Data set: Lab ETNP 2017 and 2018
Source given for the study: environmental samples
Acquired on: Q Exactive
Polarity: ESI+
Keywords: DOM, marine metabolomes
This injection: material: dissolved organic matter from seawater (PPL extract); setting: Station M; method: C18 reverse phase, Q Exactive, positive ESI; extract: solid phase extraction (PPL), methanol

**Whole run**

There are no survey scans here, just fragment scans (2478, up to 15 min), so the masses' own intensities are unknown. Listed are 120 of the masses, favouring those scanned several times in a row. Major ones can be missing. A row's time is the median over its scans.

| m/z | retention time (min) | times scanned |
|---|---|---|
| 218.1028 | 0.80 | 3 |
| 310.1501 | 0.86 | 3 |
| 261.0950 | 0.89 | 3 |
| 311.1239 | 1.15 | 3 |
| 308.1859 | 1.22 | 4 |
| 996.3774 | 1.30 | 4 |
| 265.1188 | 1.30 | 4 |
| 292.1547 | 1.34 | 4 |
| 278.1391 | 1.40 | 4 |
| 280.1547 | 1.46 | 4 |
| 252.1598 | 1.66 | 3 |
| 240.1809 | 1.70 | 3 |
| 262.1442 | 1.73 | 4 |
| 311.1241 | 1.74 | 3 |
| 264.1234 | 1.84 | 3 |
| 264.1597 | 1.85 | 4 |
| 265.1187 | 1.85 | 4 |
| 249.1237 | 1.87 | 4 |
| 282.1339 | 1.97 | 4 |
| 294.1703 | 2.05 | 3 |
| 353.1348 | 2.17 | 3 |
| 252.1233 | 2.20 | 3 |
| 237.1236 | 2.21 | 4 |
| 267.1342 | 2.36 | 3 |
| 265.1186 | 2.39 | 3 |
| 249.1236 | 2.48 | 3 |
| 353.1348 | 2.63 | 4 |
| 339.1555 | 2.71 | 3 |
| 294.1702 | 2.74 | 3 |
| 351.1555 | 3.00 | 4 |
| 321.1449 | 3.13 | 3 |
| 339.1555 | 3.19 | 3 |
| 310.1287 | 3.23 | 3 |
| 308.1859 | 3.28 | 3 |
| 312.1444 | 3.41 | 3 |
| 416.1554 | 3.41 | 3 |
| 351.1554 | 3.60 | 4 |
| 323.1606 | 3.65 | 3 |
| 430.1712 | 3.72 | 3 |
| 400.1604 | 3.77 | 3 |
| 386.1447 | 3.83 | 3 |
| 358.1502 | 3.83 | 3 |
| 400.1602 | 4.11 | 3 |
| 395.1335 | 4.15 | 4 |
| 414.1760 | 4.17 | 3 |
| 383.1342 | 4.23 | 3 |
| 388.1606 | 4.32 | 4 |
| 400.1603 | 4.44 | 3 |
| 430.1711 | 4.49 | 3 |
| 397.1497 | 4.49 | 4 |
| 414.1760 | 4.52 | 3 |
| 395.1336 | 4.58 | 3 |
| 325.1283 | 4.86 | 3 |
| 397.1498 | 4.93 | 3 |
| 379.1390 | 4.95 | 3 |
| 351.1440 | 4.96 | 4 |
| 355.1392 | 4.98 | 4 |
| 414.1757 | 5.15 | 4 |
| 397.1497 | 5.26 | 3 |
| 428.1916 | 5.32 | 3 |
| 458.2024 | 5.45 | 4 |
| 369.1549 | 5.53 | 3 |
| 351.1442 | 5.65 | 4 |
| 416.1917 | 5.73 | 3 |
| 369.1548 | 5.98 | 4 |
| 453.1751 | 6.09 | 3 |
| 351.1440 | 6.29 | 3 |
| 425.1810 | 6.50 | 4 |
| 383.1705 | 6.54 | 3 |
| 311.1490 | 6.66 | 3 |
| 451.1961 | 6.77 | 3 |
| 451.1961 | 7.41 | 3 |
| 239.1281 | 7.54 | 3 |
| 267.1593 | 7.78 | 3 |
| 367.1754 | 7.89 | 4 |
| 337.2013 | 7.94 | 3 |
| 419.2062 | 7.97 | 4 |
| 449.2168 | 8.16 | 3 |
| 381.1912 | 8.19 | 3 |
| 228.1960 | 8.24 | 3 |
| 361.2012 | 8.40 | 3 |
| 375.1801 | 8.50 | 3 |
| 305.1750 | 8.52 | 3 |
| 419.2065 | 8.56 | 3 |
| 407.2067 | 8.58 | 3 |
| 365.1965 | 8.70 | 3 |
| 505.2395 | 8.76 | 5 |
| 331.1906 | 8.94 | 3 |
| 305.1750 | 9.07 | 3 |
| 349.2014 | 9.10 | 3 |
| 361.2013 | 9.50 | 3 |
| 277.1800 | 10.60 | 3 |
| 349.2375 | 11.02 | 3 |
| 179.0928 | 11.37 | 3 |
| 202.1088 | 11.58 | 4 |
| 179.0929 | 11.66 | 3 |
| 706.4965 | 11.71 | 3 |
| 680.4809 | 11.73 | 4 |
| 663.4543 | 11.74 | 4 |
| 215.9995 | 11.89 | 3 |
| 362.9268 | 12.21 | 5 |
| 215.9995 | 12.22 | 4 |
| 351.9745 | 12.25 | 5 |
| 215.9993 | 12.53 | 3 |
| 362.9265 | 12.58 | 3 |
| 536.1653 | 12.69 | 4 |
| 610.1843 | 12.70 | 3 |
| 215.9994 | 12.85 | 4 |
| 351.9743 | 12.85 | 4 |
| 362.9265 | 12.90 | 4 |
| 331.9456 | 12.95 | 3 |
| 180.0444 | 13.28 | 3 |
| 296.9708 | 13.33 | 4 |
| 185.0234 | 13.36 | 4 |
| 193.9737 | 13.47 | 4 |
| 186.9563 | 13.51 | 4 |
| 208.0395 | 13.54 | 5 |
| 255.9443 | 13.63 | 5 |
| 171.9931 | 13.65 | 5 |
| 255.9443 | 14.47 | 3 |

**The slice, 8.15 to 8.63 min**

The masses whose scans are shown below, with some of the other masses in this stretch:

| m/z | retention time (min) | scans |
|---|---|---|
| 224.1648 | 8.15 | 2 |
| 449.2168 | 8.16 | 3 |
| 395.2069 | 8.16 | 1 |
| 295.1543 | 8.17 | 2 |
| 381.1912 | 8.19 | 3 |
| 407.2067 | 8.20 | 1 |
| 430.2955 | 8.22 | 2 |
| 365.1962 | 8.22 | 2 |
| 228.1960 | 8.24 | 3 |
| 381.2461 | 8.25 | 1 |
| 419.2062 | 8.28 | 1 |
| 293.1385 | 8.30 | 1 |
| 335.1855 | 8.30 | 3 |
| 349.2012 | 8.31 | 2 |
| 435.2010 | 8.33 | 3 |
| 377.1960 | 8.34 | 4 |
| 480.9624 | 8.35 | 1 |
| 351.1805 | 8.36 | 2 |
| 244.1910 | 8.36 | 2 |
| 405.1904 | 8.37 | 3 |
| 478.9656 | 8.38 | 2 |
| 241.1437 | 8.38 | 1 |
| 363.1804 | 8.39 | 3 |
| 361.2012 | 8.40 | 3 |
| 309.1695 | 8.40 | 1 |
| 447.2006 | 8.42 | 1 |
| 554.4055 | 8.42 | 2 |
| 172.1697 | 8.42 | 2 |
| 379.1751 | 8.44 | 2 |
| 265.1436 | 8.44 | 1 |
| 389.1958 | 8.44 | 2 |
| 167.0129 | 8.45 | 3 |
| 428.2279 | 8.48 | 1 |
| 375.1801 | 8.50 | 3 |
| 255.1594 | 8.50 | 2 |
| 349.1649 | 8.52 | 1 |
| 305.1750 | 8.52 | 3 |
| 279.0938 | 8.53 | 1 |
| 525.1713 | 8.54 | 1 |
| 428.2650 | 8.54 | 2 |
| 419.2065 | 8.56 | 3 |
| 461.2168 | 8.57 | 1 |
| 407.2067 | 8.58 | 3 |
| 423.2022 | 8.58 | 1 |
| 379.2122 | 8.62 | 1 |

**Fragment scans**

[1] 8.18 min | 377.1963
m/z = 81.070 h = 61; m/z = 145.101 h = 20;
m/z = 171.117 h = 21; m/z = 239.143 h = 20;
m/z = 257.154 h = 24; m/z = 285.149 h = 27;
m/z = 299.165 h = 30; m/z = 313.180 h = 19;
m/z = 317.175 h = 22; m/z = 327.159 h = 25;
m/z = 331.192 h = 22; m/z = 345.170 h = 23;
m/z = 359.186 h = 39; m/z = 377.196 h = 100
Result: Ion formula C21H29O6+; adduct and structure open. Confidence 1.00.
Peak assignments: 81.070 C6H9+; 171.117 C13H15+; 239.143 C17H19O+; 257.154 C17H21O2+; 285.149 C18H21O3+ loss of C3H8O3; 299.165 C19H23O3+ loss of C2H6O3; 313.180 C20H25O3+ loss of CH2O2 + H2O; 317.175 C19H25O4+ loss of C2H4O2; 327.159 C20H23O4+; 331.192 C20H27O4+ loss of CH2O2; 345.170 C20H25O5+ loss of CH4O; 359.186 C21H27O5+ loss of H2O; 377.196 C21H29O6+ precursor

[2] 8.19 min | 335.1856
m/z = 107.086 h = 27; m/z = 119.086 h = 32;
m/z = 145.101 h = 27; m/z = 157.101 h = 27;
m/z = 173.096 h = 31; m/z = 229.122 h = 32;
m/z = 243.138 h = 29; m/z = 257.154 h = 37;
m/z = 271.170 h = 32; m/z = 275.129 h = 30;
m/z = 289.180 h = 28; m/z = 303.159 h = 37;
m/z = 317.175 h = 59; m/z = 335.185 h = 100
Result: Ion formula C19H27O5+; adduct and structure open. Confidence 1.00.
Peak assignments: 107.086 C8H11+; 119.086 C9H11+; 157.101 C12H13+; 173.096 C12H13O+; 229.122 C15H17O2+; 243.138 C16H19O2+ loss of C3H8O3; 257.154 C17H21O2+ loss of C2H6O3; 271.170 C18H23O2+ loss of CH2O2 + H2O; 275.129 C16H19O4+ loss of C3H8O; 289.180 C18H25O3+ loss of CH2O2; 303.159 C18H23O4+ loss of CH4O; 317.175 C19H25O4+ loss of H2O; 335.185 C19H27O5+ precursor

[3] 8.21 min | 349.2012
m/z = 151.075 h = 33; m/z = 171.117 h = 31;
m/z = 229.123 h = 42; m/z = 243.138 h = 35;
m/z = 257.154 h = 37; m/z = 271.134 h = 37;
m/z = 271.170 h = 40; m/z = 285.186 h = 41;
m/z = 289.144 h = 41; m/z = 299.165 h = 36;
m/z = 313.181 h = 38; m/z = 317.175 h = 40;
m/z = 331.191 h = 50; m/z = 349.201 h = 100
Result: Ion formula C20H29O5+; adduct and structure open. Confidence 0.99.
Peak assignments: 151.075 C9H11O2+; 171.117 C13H15+; 229.123 C15H17O2+; 243.138 C16H19O2+; 257.154 C17H21O2+ loss of C3H8O3; 271.134 C17H19O3+; 271.170 C18H23O2+ loss of C2H6O3; 285.186 C19H25O2+ loss of CH2O2 + H2O; 289.144 C17H21O4+ loss of C3H8O; 299.165 C19H23O3+; 313.181 C20H25O3+ loss of 2 H2O; 317.175 C19H25O4+ loss of CH4O; 331.191 C20H27O4+ loss of H2O; 349.201 C20H29O5+ precursor

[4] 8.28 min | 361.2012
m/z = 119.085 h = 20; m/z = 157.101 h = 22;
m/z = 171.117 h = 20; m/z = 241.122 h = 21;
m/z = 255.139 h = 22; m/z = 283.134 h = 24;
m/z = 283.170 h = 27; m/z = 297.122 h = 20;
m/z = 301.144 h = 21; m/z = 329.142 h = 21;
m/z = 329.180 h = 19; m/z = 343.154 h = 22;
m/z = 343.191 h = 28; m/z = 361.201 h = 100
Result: Ion formula C21H29O5+; adduct and structure open. Confidence 0.99.
Peak assignments: 119.085 C9H11+; 157.101 C12H13+; 171.117 C13H15+; 241.122 C16H17O2+; 255.139 C17H19O2+; 283.134 C18H19O3+; 283.170 C19H23O2+ loss of C2H6O3; 301.144 C18H21O4+ loss of C3H8O; 343.191 C21H27O4+ loss of H2O; 361.201 C21H29O5+ precursor

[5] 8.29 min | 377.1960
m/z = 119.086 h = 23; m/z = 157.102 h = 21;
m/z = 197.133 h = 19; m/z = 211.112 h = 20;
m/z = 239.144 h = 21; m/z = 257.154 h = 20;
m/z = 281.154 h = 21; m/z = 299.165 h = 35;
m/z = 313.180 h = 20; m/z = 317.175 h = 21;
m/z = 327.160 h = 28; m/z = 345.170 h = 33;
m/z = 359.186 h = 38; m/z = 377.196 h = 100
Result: Ion formula C21H29O6+; adduct and structure open. Confidence 1.00.
Peak assignments: 119.086 C9H11+; 157.102 C12H13+; 197.133 C15H17+; 211.112 C15H15O+; 239.144 C17H19O+; 257.154 C17H21O2+; 281.154 C19H21O2+; 299.165 C19H23O3+ loss of C2H6O3; 313.180 C20H25O3+ loss of CH2O2 + H2O; 317.175 C19H25O4+ loss of C2H4O2; 327.160 C20H23O4+; 345.170 C20H25O5+ loss of CH4O; 359.186 C21H27O5+ loss of H2O; 377.196 C21H29O6+ precursor

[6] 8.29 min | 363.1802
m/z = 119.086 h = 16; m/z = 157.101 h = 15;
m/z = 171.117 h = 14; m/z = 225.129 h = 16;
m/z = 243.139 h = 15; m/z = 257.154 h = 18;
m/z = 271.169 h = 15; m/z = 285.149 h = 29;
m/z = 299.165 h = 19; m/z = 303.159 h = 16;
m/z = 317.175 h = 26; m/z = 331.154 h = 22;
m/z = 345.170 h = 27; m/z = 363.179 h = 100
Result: Ion formula C20H27O6+; adduct and structure open. Confidence 1.00.
Peak assignments: 119.086 C9H11+; 157.101 C12H13+; 171.117 C13H15+; 225.129 C16H17O+; 243.139 C16H19O2+; 257.154 C17H21O2+; 271.169 C18H23O2+ loss of C2H4O4; 285.149 C18H21O3+ loss of C2H6O3; 299.165 C19H23O3+ loss of CH2O2 + H2O; 303.159 C18H23O4+ loss of C2H4O2; 317.175 C19H25O4+ loss of CH2O2; 331.154 C19H23O5+ loss of CH4O; 345.170 C20H25O5+ loss of H2O; 363.179 C20H27O6+ precursor

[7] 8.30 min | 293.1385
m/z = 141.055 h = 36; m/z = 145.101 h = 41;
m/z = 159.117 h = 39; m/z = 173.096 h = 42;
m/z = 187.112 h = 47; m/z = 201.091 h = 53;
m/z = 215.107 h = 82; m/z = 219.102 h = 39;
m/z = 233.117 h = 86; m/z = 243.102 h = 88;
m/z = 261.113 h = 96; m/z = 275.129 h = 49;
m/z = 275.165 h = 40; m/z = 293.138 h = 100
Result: Ion formula C16H21O5+; adduct and structure open. Confidence 1.00.
Peak assignments: 141.055 C7H9O3+; 159.117 C12H15+; 173.096 C12H13O+; 187.112 C13H15O+; 201.091 C13H13O2+ loss of C3H8O3; 215.107 C14H15O2+ loss of C2H6O3; 219.102 C13H15O3+ loss of C3H6O2; 233.117 C14H17O3+ loss of C2H4O2; 243.102 C15H15O3+; 261.113 C15H17O4+ loss of CH4O; 275.129 C16H19O4+ loss of H2O; 293.138 C16H21O5+ precursor

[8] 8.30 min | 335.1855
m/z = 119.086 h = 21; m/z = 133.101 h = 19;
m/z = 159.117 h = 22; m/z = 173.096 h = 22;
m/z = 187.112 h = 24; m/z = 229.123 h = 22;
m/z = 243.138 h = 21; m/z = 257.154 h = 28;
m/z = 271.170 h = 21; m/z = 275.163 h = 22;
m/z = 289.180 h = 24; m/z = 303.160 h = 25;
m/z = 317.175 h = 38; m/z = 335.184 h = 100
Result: Ion formula C19H27O5+; adduct and structure open. Confidence 1.00.
Peak assignments: 119.086 C9H11+; 133.101 C10H13+; 159.117 C12H15+; 173.096 C12H13O+; 187.112 C13H15O+; 229.123 C15H17O2+; 243.138 C16H19O2+ loss of C3H8O3; 257.154 C17H21O2+ loss of C2H6O3; 271.170 C18H23O2+ loss of CH2O2 + H2O; 289.180 C18H25O3+ loss of CH2O2; 303.160 C18H23O4+ loss of CH4O; 317.175 C19H25O4+ loss of H2O; 335.184 C19H27O5+ precursor

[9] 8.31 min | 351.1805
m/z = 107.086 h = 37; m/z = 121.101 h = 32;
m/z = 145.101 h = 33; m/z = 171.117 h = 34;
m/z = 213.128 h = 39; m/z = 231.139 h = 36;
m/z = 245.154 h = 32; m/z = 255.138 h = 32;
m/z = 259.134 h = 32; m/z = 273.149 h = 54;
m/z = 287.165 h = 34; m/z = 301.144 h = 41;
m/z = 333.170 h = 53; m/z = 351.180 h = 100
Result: C19H27O6+; most likely C19H26O6 as [M+H]+. No structure assigned. Confidence 0.89.
Peak assignments: 107.086 C8H11+; 121.101 C9H13+; 171.117 C13H15+; 213.128 C15H17O+; 231.139 C15H19O2+; 245.154 C16H21O2+; 255.138 C17H19O2+; 259.134 C16H19O3+ loss of C3H8O3; 273.149 C17H21O3+ loss of C2H6O3; 287.165 C18H23O3+ loss of CH2O2 + H2O; 301.144 C18H21O4+; 333.170 C19H25O5+ loss of H2O; 351.180 C19H27O6+ precursor

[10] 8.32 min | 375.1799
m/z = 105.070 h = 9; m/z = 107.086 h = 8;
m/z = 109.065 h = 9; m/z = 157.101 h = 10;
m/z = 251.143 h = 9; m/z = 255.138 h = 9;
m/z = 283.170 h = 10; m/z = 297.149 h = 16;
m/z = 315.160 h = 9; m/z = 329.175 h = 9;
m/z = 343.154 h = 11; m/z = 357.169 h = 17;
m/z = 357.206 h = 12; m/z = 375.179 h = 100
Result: Ion formula C21H27O6+; adduct and structure open. Confidence 1.00.
Peak assignments: 105.070 C8H9+; 107.086 C8H11+; 109.065 C7H9O+; 157.101 C12H13+; 251.143 C18H19O+; 255.138 C17H19O2+; 283.170 C19H23O2+ loss of C2H4O4; 297.149 C19H21O3+ loss of C2H6O3; 315.160 C19H23O4+ loss of C2H4O2; 329.175 C20H25O4+ loss of CH2O2; 343.154 C20H23O5+ loss of CH4O; 357.169 C21H25O5+ loss of H2O; 375.179 C21H27O6+ precursor

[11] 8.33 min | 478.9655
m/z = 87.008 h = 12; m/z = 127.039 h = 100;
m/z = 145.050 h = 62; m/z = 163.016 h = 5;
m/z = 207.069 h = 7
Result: By mass alone: 145.050 C6H9O4+, 127.039 C6H7O3+, 87.008 C3H3O3+.

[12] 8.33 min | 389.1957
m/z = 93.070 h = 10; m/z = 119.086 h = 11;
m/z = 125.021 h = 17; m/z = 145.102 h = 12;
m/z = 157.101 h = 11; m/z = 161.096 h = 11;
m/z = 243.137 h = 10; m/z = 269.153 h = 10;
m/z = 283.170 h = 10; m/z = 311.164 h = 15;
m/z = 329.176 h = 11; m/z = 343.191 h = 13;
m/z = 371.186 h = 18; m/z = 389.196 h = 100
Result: Likely Quassin, COC1=C(C)C2CC(=O)OC3CC4C(C)=CC(OC)C(=O)C4(C)C(C1=O)C32C (C22H28O6, [M+H]+). Confidence 0.75.
Peak assignments: 93.070 C7H9+; 119.086 C9H11+; 157.101 C12H13+; 161.096 C11H13O+; 243.137 C16H19O2+; 269.153 C18H21O2+; 283.170 C19H23O2+; 311.164 C20H23O3+ loss of C2H6O3; 329.176 C20H25O4+ loss of C2H4O2; 343.191 C21H27O4+ loss of CH2O2; 371.186 C22H27O5+ loss of H2O; 389.196 C22H29O6+ precursor
Possible structures for C22H28O6 [M+H]+ (probability): 75% Quassin, COC1=C(C)C2CC(=O)OC3CC4C(C)=CC(OC)C(=O)C4(C)C(C1=O)C32C; 7% COC1=CC(C)C2CC3OC(=O)C=C4C(C)C5OCOC5C(C43C)C2(C)C1=O; 18% not listed

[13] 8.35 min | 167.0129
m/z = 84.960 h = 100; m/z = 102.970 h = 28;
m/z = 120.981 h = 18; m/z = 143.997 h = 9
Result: Likely inorganic or metal-containing ion. Confidence 0.80.

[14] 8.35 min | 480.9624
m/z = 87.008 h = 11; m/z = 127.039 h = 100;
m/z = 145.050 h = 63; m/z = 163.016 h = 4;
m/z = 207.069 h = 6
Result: By mass alone: 145.050 C6H9O4+, 127.039 C6H7O3+, 87.008 C3H3O3+.

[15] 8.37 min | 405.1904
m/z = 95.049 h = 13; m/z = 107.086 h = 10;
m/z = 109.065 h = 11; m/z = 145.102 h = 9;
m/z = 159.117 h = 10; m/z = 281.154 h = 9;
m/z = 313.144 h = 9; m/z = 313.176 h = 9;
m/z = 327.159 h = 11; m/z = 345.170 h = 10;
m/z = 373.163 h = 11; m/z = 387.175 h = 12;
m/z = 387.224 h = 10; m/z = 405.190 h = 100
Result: C22H29O7+; most likely C22H28O7 as [M+H]+. No structure assigned. Confidence 0.80.
Peak assignments: 95.049 C6H7O+; 107.086 C8H11+; 109.065 C7H9O+; 159.117 C12H15+; 281.154 C19H21O2+; 313.144 C19H21O4+ loss of C3H8O3; 327.159 C20H23O4+ loss of C2H6O3; 345.170 C20H25O5+ loss of C2H4O2; 405.190 C22H29O7+ precursor
Possible structures for C22H28O7 [M+H]+ (probability): 37% C=C1C(=O)C23CC1CCC2C12COC(O)C1C(C)(C)C(OC(C)=O)CC2OC3=O; 7% C=C1C(=O)C23CC1CC(OC(C)=O)C2C12COC(O)C1C(C)(C)CCC2OC3=O; 5% C=C1C(=O)C23C(=O)OC4CCC(C)(C)C5C(O)OCC45C2CCC1C3OC(C)=O; 51% not listed

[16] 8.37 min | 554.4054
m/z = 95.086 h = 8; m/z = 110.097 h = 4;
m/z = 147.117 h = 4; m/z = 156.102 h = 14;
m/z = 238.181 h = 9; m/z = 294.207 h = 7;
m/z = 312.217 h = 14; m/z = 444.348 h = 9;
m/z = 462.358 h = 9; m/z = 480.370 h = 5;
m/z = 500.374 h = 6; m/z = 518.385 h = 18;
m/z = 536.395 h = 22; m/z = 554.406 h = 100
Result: Ion formula C31H56NO7+; adduct and structure open. Confidence 0.91.
Peak assignments: 95.086 C7H11+; 110.097 C7H12N+; 147.117 C11H15+; 156.102 C8H14NO2+; 238.181 C14H24NO2+; 294.207 C17H28NO3+; 312.217 C17H30NO4+; 444.348 C28H46NO3+; 462.358 C28H48NO4+ loss of C3H8O3; 480.370 C28H50NO5+ loss of C3H6O2; 500.374 C31H50NO4+ loss of 3 H2O; 518.385 C31H52NO5+ loss of 2 H2O; 536.395 C31H54NO6+ loss of H2O; 554.406 C31H56NO7+ precursor

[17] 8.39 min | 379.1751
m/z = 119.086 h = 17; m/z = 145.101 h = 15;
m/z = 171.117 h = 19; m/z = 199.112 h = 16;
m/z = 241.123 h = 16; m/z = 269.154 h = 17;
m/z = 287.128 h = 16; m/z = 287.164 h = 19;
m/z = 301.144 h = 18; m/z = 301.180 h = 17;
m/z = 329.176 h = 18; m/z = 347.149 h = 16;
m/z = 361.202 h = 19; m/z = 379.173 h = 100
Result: C20H27O7+; most likely C20H26O7 as [M+H]+. No structure assigned. This scan alone may not settle the call. Confidence 0.91.
Peak assignments: 119.086 C9H11+; 171.117 C13H15+; 199.112 C14H15O+; 241.123 C16H17O2+; 269.154 C18H21O2+; 287.128 C17H19O4+ loss of C3H8O3; 287.164 C18H23O3+ loss of C2H4O4; 301.144 C18H21O4+ loss of C2H6O3; 301.180 C19H25O3+ loss of CH2O4; 347.149 C19H23O6+ loss of CH4O; 379.173 C20H27O7+ precursor

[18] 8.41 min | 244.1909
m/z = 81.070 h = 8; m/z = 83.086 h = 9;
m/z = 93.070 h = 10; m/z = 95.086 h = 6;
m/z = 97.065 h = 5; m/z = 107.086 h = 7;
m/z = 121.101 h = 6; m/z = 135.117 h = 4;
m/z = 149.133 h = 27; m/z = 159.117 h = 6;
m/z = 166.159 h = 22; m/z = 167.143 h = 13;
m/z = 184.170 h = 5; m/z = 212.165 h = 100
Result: C13H26NO3+; most likely C13H25NO3 as [M+H]+. No structure assigned. Confidence 1.00.
Peak assignments: 81.070 C6H9+; 83.086 C6H11+; 93.070 C7H9+; 95.086 C7H11+; 97.065 C6H9O+; 107.086 C8H11+; 121.101 C9H13+; 135.117 C10H15+; 149.133 C11H17+; 159.117 C12H15+; 166.159 C11H20N+ loss of C2H6O3; 167.143 C11H19O+ loss of C2H7NO2; 184.170 C11H22NO+ loss of C2H4O2; 212.165 C12H22NO2+ loss of CH4O

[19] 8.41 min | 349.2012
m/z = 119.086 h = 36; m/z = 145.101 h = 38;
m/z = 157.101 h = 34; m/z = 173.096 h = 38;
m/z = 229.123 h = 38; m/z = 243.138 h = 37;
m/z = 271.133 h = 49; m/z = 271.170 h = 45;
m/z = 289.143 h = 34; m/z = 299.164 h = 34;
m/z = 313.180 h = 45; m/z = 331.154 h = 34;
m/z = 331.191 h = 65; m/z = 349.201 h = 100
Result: Ion formula C20H29O5+; adduct and structure open. Confidence 1.00.
Peak assignments: 119.086 C9H11+; 157.101 C12H13+; 173.096 C12H13O+; 229.123 C15H17O2+; 243.138 C16H19O2+; 271.133 C17H19O3+; 271.170 C18H23O2+ loss of C2H6O3; 289.143 C17H21O4+ loss of C3H8O; 299.164 C19H23O3+; 313.180 C20H25O3+ loss of 2 H2O; 331.191 C20H27O4+ loss of H2O; 349.201 C20H29O5+ precursor

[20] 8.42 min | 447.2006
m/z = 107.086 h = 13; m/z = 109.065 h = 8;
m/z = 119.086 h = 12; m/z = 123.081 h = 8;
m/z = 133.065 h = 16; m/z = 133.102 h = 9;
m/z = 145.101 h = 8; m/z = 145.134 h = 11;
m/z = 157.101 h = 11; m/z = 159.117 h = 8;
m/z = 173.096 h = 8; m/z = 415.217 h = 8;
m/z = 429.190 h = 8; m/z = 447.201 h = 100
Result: Ion formula C24H31O8+; adduct and structure open. This scan alone may not settle the call. Confidence 0.94.
Peak assignments: 107.086 C8H11+; 109.065 C7H9O+; 119.086 C9H11+; 123.081 C8H11O+; 133.065 C9H9O+; 133.102 C10H13+; 157.101 C12H13+; 159.117 C12H15+; 173.096 C12H13O+; 429.190 C24H29O7+ loss of H2O; 447.201 C24H31O8+ precursor

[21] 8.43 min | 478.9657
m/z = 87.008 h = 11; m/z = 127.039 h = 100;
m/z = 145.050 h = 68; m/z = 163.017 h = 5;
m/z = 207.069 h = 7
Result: By mass alone: 145.050 C6H9O4+, 127.039 C6H7O3+, 87.008 C3H3O3+.

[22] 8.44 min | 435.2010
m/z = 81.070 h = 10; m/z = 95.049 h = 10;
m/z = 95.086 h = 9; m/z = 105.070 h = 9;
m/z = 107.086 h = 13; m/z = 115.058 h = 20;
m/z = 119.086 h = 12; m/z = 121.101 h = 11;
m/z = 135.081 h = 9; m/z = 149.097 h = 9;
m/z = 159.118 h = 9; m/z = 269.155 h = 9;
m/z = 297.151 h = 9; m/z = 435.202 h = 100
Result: Ion formula C23H31O8+; adduct and structure open. Confidence 0.97.
Peak assignments: 81.070 C6H9+; 95.049 C6H7O+; 95.086 C7H11+; 105.070 C8H9+; 107.086 C8H11+; 119.086 C9H11+; 121.101 C9H13+; 135.081 C9H11O+; 149.097 C10H13O+; 159.118 C12H15+; 435.202 C23H31O8+ precursor

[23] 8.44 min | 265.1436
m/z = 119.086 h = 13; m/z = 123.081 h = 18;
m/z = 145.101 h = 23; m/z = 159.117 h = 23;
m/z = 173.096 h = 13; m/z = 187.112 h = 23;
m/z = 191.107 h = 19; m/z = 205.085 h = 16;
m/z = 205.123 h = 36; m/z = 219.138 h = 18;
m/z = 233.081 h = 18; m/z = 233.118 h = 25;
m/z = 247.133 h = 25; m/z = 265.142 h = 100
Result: Ion formula C15H21O4+; adduct and structure open. Confidence 1.00.
Peak assignments: 119.086 C9H11+; 123.081 C8H11O+; 159.117 C12H15+; 173.096 C12H13O+ loss of C3H8O3; 187.112 C13H15O+ loss of C2H6O3; 191.107 C12H15O2+ loss of C3H6O2; 205.085 C12H13O3+ loss of C3H8O; 205.123 C13H17O2+ loss of C2H4O2; 219.138 C14H19O2+ loss of CH2O2; 233.118 C14H17O3+ loss of CH4O; 247.133 C15H19O3+ loss of H2O; 265.142 C15H21O4+ precursor

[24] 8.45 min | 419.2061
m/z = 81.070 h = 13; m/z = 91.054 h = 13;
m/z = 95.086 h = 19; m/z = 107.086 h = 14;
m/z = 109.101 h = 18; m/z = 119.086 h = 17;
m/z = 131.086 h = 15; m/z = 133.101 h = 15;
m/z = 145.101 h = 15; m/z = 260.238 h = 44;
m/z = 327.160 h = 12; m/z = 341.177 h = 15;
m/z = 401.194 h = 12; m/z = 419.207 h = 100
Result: Ion formula C23H31O7+; adduct and structure open. This scan alone may not settle the call. Confidence 0.97.
Peak assignments: 81.070 C6H9+; 91.054 C7H7+; 95.086 C7H11+; 107.086 C8H11+; 109.101 C8H13+; 119.086 C9H11+; 131.086 C10H11+; 133.101 C10H13+; 327.160 C20H23O4+ loss of C3H8O3; 419.207 C23H31O7+ precursor

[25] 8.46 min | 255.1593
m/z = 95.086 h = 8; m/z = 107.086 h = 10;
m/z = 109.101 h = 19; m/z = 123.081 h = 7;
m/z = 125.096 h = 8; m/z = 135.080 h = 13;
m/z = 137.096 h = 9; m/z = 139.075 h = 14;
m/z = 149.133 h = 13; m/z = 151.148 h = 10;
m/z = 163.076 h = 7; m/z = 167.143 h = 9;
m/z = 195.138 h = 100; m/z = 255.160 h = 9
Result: Ion formula C14H23O4+; adduct and structure open. Confidence 0.99.
Peak assignments: 95.086 C7H11+; 107.086 C8H11+; 109.101 C8H13+; 123.081 C8H11O+; 125.096 C8H13O+; 135.080 C9H11O+; 137.096 C9H13O+; 139.075 C8H11O2+; 149.133 C11H17+; 151.148 C11H19+; 167.143 C11H19O+ loss of C3H4O3; 195.138 C12H19O2+ loss of C2H4O2; 255.160 C14H23O4+ precursor

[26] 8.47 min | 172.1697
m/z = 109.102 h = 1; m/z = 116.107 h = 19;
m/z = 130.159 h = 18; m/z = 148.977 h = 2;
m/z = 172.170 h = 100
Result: C10H22NO+; most likely C10H21NO as [M+H]+. No structure assigned. Confidence 0.98.
Peak assignments: 109.102 C8H13+; 116.107 C6H14NO+ loss of C4H8; 130.159 C8H20N+ loss of C2H2O; 172.170 C10H22NO+ precursor
Possible structures for C10H21NO [M+H]+ (probability): 17% N,N-Dibutylacetamide, CCCCN(CCCC)C(C)=O; 83% not listed

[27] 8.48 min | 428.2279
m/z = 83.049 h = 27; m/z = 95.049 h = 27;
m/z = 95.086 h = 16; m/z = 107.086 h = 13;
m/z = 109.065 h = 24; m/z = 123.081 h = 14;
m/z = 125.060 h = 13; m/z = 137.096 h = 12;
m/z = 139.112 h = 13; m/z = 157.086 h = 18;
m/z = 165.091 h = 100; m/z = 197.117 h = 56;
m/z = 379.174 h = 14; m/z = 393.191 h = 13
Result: C21H34NO8+; most likely C21H30O8 as [M+NH4]+. No structure assigned. This scan alone may not settle the call. Confidence 0.90.
Peak assignments: 83.049 C5H7O+; 95.049 C6H7O+; 95.086 C7H11+; 107.086 C8H11+; 109.065 C7H9O+; 123.081 C8H11O+; 125.060 C7H9O2+; 137.096 C9H13O+; 139.112 C9H15O+; 157.086 C8H13O3+; 165.091 C10H13O2+; 197.117 C11H17O3+; 379.174 C20H27O7+; 393.191 C21H29O7+ loss of H2O + NH3

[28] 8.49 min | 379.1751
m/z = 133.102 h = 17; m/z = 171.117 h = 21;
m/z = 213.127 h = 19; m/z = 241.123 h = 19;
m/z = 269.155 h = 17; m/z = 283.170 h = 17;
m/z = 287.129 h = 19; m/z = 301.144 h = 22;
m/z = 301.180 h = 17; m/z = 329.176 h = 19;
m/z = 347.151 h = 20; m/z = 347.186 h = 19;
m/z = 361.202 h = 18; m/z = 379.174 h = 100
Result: Tentative composition C20H27O7+. Confidence 0.89.
Peak assignments: 133.102 C10H13+; 171.117 C13H15+; 213.127 C15H17O+; 241.123 C16H17O2+; 269.155 C18H21O2+; 283.170 C19H23O2+ loss of CH4O5; 287.129 C17H19O4+ loss of C3H8O3; 301.144 C18H21O4+ loss of C2H6O3; 301.180 C19H25O3+ loss of CH2O4; 379.174 C20H27O7+ precursor

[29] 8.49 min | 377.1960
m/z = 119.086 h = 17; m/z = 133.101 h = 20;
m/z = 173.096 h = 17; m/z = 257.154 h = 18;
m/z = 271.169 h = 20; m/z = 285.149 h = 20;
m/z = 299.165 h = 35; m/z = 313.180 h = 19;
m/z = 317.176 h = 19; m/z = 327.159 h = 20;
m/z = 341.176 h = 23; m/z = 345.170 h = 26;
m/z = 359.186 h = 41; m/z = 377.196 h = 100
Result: Ion formula C21H29O6+; adduct and structure open. Confidence 1.00. Class: Prenol lipids.
Peak assignments: 119.086 C9H11+; 133.101 C10H13+; 173.096 C12H13O+; 257.154 C17H21O2+; 271.169 C18H23O2+; 285.149 C18H21O3+ loss of C3H8O3; 299.165 C19H23O3+ loss of C2H6O3; 313.180 C20H25O3+ loss of CH2O2 + H2O; 317.176 C19H25O4+ loss of C2H4O2; 327.159 C20H23O4+; 341.176 C21H25O4+ loss of 2 H2O; 345.170 C20H25O5+ loss of CH4O; 359.186 C21H27O5+ loss of H2O; 377.196 C21H29O6+ precursor

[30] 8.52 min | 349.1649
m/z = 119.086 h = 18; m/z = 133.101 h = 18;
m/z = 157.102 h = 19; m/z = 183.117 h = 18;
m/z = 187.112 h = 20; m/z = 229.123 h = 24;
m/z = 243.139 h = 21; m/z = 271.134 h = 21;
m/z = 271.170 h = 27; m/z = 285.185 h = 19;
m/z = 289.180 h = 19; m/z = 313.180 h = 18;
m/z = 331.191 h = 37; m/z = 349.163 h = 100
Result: Ion formula C19H25O6+; adduct and structure open. Confidence 1.00.
Peak assignments: 119.086 C9H11+; 133.101 C10H13+; 157.102 C12H13+; 183.117 C14H15+; 187.112 C13H15O+; 229.123 C15H17O2+; 243.139 C16H19O2+; 271.134 C17H19O3+ loss of C2H6O3; 271.170 C18H23O2+ loss of CH2O4; 349.163 C19H25O6+ precursor

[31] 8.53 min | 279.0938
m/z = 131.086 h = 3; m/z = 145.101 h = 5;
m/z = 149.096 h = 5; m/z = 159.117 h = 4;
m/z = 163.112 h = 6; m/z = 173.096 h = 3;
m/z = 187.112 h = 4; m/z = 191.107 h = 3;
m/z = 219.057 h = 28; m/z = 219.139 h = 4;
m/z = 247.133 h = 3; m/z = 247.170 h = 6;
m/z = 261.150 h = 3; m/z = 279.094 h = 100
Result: Ion formula C18H16OP+; adduct and structure open.

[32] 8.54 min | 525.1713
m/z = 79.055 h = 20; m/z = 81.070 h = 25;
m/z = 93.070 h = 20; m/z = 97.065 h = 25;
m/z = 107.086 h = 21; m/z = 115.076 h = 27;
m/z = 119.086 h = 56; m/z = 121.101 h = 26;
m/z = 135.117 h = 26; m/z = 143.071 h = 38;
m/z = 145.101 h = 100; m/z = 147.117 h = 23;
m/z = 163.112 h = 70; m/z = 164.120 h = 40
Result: By mass alone: 163.112 C11H15O+, 147.117 C11H15+, 143.071 C7H11O3+, 135.117 C10H15+, 121.101 C9H13+, 119.086 C9H11+, 115.076 C6H11O2+, 107.086 C8H11+, 97.065 C6H9O+, 93.070 C7H9+, 81.070 C6H9+, 79.055 C6H7+. Ranked ion formulas (unconfirmed): C23H29N2O12+ 0.33. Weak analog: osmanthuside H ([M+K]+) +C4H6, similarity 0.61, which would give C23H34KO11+.

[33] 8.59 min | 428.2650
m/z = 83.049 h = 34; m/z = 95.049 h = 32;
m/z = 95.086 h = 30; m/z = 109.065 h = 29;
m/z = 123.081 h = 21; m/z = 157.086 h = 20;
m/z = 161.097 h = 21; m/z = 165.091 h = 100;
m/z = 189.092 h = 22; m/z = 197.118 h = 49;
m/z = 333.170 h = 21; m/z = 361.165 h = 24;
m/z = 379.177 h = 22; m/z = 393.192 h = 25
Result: C22H38NO7+; most likely C22H37NO7 as [M+H]+. No structure assigned. Confidence 0.84.
Peak assignments: 83.049 C5H7O+; 95.049 C6H7O+; 95.086 C7H11+; 109.065 C7H9O+; 123.081 C8H11O+; 157.086 C8H13O3+; 161.097 C11H13O+; 165.091 C10H13O2+; 189.092 C12H13O2+; 197.118 C11H17O3+; 333.170 C19H25O5+

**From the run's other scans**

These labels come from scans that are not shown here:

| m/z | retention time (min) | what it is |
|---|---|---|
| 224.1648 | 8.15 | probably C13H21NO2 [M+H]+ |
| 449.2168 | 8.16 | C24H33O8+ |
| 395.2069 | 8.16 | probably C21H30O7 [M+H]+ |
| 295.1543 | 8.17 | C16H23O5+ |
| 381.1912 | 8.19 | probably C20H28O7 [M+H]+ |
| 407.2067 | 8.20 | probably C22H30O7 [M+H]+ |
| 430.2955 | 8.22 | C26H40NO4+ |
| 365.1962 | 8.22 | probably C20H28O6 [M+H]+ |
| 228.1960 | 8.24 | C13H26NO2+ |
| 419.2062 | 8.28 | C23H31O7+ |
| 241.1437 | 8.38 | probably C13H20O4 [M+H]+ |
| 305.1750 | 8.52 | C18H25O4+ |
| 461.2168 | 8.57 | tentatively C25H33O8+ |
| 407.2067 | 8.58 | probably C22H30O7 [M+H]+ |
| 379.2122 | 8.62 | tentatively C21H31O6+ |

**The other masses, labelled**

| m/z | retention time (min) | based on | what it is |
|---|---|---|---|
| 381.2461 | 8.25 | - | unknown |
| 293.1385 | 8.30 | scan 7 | C16H21O5+ |
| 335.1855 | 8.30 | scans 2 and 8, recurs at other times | C19H27O5+ (perhaps background, or a peak's tail) |
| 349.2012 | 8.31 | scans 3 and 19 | C20H29O5+ |
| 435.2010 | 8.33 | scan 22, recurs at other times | C23H31O8+ (perhaps background, or a peak's tail) |
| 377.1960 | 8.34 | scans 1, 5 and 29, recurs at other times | C21H29O6+ (perhaps background, or a peak's tail) |
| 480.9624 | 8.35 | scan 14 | unknown |
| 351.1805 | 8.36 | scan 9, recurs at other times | probably C19H26O6 [M+H]+ (perhaps background, or a peak's tail) |
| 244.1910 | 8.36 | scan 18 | probably C13H25NO3 [M+H]+ |
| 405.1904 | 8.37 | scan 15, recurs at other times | probably C22H28O7 [M+H]+ (perhaps background, or a peak's tail) |
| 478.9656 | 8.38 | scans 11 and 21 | unknown |
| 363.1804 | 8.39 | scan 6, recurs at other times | C20H27O6+ (perhaps background, or a peak's tail) |
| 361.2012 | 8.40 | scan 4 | C21H29O5+ |
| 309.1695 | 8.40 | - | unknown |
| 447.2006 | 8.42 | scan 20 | probably C24H31O8+ |
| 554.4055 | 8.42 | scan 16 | C31H56NO7+ |
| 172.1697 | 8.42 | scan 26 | probably C10H21NO [M+H]+ |
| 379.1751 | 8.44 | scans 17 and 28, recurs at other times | probably C20H26O7 [M+H]+ (perhaps background, or a peak's tail) |
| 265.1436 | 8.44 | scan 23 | C15H21O4+ |
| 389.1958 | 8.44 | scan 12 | likely Quassin, C22H28O6 [M+H]+ |
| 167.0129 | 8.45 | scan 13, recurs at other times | probably an inorganic or metal-containing ion (perhaps background, or a peak's tail) |
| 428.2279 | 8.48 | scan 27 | probably C21H30O8 [M+NH4]+ |
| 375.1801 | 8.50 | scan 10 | C21H27O6+ |
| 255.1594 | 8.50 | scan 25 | C14H23O4+ |
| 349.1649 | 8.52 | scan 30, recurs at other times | C19H25O6+ (perhaps background, or a peak's tail) |
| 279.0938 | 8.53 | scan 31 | probably C18H16OP+ |
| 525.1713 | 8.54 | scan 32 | unknown |
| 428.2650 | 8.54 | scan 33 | probably C22H37NO7 [M+H]+ |
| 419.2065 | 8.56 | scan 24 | probably C23H31O7+ |
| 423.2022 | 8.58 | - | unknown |